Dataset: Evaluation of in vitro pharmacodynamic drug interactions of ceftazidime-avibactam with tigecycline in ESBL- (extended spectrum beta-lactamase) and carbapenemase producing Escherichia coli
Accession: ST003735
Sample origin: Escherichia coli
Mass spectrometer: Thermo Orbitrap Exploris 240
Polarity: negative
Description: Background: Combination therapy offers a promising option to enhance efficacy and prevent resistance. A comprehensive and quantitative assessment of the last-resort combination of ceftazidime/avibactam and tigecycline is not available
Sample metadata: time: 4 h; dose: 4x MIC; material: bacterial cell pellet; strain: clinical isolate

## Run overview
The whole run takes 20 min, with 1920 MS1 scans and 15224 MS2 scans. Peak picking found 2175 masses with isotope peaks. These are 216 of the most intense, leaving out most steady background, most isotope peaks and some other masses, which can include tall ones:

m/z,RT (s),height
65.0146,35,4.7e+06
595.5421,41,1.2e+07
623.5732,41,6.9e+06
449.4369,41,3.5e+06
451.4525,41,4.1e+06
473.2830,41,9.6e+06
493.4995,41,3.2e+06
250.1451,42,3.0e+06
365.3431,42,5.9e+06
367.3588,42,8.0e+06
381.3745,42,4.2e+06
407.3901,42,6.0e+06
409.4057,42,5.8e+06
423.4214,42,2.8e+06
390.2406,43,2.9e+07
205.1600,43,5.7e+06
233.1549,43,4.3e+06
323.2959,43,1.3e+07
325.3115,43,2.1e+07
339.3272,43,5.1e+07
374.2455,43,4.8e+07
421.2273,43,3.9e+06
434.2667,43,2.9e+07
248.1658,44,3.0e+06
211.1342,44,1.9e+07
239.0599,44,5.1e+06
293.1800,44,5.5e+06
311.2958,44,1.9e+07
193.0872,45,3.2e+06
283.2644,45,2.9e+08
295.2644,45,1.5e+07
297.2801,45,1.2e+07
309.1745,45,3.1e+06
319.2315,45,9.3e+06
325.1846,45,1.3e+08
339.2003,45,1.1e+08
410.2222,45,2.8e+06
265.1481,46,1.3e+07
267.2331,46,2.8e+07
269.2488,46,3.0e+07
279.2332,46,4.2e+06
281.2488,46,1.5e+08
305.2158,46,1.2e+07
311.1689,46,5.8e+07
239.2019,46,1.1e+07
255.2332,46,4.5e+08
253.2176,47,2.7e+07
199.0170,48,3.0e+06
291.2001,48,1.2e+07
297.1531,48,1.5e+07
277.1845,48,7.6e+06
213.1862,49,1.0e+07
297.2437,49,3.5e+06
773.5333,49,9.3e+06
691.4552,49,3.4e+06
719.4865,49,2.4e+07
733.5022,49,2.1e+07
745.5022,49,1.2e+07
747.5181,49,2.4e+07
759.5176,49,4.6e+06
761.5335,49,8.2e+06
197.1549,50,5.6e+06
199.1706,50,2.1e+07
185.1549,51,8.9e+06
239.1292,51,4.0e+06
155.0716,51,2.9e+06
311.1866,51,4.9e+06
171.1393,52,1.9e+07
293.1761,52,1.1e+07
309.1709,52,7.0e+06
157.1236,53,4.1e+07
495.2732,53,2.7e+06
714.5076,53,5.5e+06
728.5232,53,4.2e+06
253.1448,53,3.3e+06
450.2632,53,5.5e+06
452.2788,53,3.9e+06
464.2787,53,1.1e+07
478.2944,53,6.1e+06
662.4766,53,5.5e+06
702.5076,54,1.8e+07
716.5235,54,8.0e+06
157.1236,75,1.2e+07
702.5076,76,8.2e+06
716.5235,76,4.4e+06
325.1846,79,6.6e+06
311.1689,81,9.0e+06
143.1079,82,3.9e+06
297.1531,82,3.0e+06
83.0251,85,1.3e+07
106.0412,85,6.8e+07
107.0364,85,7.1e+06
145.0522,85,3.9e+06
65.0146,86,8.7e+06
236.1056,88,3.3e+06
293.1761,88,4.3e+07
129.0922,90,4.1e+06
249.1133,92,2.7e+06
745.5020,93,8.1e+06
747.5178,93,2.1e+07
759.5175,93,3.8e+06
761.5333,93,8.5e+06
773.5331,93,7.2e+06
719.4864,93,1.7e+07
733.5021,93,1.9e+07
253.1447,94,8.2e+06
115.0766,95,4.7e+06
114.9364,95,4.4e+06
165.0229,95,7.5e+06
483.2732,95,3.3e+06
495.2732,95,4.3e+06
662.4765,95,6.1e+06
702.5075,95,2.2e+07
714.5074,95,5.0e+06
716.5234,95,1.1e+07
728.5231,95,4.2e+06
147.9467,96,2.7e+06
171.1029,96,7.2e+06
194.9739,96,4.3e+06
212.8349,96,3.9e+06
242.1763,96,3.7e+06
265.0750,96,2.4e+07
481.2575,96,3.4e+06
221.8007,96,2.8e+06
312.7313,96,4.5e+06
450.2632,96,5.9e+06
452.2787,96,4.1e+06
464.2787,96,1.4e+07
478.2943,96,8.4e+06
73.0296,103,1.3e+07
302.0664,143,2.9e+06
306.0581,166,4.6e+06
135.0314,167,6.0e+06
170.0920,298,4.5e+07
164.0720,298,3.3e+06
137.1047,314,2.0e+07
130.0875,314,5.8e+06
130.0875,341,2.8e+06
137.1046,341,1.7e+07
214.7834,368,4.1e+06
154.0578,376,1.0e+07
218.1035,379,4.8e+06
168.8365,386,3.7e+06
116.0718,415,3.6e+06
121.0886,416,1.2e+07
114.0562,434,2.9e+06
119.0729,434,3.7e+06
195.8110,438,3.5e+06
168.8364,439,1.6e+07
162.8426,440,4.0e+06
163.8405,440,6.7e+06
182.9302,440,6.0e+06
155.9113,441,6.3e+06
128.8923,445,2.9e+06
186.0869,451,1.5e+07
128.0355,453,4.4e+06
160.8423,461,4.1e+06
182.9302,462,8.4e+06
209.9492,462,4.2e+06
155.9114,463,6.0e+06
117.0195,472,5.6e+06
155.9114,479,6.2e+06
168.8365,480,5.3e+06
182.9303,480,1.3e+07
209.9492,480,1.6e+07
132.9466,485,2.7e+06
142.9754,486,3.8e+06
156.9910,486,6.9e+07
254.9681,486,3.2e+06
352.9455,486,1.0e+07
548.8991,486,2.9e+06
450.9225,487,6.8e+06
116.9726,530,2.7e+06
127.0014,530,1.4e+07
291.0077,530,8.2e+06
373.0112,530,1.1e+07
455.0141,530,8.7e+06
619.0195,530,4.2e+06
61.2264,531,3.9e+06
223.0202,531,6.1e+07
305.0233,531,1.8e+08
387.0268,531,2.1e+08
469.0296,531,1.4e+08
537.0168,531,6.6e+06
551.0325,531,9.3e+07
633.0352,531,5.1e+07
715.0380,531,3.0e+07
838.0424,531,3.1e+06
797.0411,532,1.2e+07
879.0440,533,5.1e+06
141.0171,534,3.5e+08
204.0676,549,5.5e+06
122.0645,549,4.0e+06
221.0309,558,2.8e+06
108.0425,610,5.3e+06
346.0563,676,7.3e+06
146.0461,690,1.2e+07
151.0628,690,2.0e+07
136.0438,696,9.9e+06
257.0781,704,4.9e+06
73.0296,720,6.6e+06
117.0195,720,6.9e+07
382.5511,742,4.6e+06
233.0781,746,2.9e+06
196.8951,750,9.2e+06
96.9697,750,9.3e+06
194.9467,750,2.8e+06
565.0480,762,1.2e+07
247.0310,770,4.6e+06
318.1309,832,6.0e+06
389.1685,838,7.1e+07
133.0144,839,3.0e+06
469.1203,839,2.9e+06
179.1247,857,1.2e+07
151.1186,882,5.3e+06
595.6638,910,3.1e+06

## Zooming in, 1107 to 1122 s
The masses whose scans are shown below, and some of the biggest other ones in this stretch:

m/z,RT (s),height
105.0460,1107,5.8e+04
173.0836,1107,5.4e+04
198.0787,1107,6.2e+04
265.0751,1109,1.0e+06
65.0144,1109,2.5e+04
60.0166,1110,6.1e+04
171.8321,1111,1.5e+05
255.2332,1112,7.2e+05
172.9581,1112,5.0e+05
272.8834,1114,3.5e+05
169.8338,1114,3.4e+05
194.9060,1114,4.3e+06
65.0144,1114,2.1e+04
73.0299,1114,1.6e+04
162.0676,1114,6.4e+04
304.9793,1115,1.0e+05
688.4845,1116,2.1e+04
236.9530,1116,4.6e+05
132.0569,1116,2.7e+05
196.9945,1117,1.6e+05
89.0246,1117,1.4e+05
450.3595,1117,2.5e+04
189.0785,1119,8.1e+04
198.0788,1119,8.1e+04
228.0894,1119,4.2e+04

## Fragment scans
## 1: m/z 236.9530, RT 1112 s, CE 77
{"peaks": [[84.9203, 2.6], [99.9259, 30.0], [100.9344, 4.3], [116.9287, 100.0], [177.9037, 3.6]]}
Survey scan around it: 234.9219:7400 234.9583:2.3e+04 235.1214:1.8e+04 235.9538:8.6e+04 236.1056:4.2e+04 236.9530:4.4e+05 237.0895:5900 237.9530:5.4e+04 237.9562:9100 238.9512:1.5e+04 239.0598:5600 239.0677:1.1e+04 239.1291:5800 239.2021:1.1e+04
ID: Probably not a sample metabolite as such: iron adduct ion, FeC5H9O5S-.

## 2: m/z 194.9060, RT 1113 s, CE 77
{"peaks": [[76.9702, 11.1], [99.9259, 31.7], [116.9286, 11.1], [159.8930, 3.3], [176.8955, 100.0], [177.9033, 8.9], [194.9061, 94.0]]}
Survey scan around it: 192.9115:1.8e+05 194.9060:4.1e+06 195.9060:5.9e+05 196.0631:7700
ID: Likely inorganic or metal-containing ion.

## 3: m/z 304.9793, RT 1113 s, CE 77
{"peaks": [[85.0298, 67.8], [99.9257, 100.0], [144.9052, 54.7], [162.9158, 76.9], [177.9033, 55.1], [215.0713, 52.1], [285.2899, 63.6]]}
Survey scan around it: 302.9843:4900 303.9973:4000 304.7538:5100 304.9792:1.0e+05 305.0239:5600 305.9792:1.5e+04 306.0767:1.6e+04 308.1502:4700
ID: Likely inorganic or metal-containing ion.

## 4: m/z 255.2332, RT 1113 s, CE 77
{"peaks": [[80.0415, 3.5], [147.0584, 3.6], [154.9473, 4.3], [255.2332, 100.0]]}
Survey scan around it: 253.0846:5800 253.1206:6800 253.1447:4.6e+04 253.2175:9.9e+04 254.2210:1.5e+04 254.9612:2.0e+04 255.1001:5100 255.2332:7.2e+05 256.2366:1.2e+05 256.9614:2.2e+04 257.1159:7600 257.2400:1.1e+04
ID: Ion formula C16H31O2-; adduct and structure open.

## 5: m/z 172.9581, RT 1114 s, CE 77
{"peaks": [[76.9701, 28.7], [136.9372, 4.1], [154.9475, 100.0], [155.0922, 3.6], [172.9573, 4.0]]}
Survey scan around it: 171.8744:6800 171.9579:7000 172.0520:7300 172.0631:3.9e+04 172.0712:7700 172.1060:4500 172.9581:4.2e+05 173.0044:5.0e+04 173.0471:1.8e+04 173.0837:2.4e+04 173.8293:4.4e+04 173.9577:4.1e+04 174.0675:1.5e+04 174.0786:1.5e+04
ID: Best ion formula, uncertain: C2H5O5S2-. A better scan would help confirm this.
Peaks: m/z 76.9701 CHO2S- (CH4O3S lost); m/z 136.9372 C2HO3S2- (2 H2O lost); m/z 154.9475 C2H3O4S2- (H2O lost); m/z 172.9573 precursor

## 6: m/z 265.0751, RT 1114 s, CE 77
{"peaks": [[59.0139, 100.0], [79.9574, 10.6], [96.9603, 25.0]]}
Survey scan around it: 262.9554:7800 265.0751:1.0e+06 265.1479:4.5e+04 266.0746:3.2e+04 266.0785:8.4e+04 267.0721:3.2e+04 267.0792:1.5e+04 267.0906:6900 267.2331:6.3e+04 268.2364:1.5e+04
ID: Ion C10H17O6S-, likely [M-H]- of C10H18O6S; structure open. A better scan would help confirm this.
Peaks: m/z 59.0139 C2H3O2-; m/z 96.9603 HO4S-

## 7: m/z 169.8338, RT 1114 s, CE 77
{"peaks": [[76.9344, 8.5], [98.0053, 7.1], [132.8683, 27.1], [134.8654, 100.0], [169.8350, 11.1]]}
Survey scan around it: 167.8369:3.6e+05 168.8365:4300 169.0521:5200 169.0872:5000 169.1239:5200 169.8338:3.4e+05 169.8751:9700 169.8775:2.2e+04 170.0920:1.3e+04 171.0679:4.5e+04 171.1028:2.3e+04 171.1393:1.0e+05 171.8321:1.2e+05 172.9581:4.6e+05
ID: Likely inorganic or metal-containing ion.

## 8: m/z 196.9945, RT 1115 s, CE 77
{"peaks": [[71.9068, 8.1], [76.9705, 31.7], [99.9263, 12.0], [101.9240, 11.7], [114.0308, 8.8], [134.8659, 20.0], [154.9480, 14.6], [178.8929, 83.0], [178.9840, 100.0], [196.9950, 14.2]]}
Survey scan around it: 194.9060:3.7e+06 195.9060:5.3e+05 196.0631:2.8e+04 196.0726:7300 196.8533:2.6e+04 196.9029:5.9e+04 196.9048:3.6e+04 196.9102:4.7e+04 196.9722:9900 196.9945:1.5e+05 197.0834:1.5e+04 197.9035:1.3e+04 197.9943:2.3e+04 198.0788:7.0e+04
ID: Likely inorganic or metal-containing ion. The spectrum may be mixed.

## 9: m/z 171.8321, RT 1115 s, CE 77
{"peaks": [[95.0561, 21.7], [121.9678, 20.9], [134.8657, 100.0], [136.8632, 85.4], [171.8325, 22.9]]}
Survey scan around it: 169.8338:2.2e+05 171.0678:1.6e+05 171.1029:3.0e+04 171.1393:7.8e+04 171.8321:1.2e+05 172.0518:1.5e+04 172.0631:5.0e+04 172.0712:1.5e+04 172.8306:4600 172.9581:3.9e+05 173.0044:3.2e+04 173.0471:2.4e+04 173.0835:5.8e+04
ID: Likely inorganic or metal-containing ion.

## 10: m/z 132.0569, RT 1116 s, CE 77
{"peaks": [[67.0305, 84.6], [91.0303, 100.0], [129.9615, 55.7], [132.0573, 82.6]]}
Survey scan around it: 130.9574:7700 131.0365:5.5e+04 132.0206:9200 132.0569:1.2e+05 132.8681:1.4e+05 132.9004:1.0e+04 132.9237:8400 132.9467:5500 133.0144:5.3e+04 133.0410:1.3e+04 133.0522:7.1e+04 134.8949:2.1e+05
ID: Ion C7H6N3-, likely [M-H]- of C7H7N3; structure open.
Chance of each structure for C7H7N3 [M-H]-: 2-(1H-pyrrol-2-yl)-1H-imidazole, c1c[nH]c(-c2ncc[nH]2)c1: 0.08; 1H-pyrrolo[1,2-a][1,3,5]triazepine, C1=Cn2cccc2NC=N1: 0.03; other: 0.89
Peaks: m/z 67.0305 C3H3N2- (C4H3N lost); m/z 91.0303 C5H3N2- (C2H3N lost); m/z 132.0573 precursor

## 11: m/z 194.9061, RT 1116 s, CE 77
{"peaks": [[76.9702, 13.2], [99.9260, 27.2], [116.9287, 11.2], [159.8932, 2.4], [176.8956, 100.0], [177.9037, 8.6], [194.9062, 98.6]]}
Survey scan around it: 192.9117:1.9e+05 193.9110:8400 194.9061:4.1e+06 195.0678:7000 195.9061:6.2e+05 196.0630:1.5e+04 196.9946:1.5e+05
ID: Likely inorganic or metal-containing ion.

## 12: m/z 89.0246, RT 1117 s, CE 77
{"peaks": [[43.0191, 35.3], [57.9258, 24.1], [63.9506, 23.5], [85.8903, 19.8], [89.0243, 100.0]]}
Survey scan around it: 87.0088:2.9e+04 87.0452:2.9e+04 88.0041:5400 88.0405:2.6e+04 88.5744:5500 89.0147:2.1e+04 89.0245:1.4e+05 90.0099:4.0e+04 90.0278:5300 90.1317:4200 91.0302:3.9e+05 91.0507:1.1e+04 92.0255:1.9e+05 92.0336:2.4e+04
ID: Ion formula C3H5O3-; adduct and structure open.

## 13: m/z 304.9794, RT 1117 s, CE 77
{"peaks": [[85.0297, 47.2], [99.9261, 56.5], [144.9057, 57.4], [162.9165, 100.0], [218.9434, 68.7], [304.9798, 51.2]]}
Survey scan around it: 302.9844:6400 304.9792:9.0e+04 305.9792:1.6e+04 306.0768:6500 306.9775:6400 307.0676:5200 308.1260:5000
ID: Likely inorganic or metal-containing ion.

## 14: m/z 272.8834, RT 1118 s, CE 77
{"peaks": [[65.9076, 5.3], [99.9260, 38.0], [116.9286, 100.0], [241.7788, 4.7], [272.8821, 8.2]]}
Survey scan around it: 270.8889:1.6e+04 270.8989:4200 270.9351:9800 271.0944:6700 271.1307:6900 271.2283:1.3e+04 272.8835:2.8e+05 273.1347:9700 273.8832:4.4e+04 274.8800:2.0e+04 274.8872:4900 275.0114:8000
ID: Likely inorganic or metal-containing ion.

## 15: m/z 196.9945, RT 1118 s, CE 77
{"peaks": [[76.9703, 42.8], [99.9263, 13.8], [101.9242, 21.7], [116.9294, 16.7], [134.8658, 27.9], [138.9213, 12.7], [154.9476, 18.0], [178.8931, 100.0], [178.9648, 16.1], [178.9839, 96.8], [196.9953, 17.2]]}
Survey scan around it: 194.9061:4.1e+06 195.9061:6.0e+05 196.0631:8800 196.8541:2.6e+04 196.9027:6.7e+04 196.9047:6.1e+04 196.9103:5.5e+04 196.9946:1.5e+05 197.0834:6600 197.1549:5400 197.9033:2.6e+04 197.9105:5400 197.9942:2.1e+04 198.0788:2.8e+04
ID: Likely inorganic or metal-containing ion. The spectrum may be mixed.

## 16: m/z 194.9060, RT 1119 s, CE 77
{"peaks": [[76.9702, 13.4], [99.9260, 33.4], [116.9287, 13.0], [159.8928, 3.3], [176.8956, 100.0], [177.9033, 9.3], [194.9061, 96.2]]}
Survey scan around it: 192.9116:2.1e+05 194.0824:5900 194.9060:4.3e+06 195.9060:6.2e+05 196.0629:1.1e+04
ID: Likely inorganic or metal-containing ion.

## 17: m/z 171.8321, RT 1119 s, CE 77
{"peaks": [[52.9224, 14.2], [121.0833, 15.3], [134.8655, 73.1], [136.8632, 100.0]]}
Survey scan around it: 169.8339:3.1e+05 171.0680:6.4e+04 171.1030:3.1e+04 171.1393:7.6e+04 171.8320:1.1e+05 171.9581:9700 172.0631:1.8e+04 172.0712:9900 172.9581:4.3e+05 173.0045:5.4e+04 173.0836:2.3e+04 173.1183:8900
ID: Likely inorganic or metal-containing ion.

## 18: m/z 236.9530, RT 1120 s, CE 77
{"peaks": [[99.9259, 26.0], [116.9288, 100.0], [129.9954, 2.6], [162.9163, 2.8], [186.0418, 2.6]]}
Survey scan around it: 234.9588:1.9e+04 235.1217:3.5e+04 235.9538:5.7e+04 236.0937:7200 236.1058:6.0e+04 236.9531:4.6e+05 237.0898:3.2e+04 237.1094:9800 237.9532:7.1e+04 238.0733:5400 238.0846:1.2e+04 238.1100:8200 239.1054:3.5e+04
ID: Likely metal adduct ion.

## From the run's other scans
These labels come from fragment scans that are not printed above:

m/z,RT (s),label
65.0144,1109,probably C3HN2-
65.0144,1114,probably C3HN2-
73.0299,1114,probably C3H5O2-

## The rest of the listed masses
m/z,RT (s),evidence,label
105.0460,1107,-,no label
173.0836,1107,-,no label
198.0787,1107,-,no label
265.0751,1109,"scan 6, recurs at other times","probably C10H18O6S [M-H]- (perhaps background, or a peak's tail)"
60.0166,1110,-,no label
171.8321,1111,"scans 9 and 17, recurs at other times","probably an inorganic or metal-containing ion (perhaps background, or a peak's tail)"
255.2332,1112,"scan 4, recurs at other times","probably C16H31O2- (perhaps background, or a peak's tail)"
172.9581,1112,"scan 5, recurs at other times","tentatively C2H5O5S2- (perhaps background, or a peak's tail)"
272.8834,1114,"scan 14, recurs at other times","probably an inorganic or metal-containing ion (perhaps background, or a peak's tail)"
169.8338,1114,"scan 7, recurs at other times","probably an inorganic or metal-containing ion (perhaps background, or a peak's tail)"
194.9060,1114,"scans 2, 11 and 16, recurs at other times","probably an inorganic or metal-containing ion (perhaps background, or a peak's tail)"
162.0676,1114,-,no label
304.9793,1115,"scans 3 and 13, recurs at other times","probably an inorganic or metal-containing ion (perhaps background, or a peak's tail)"
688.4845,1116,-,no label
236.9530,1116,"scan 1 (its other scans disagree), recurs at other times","probably an iron adduct ion (perhaps background, or a peak's tail)"
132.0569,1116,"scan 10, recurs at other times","probably C7H7N3 [M-H]- (perhaps background, or a peak's tail)"
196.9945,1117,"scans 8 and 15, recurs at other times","probably an inorganic or metal-containing ion (perhaps background, or a peak's tail)"
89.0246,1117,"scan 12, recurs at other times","probably C3H5O3- (perhaps background, or a peak's tail)"
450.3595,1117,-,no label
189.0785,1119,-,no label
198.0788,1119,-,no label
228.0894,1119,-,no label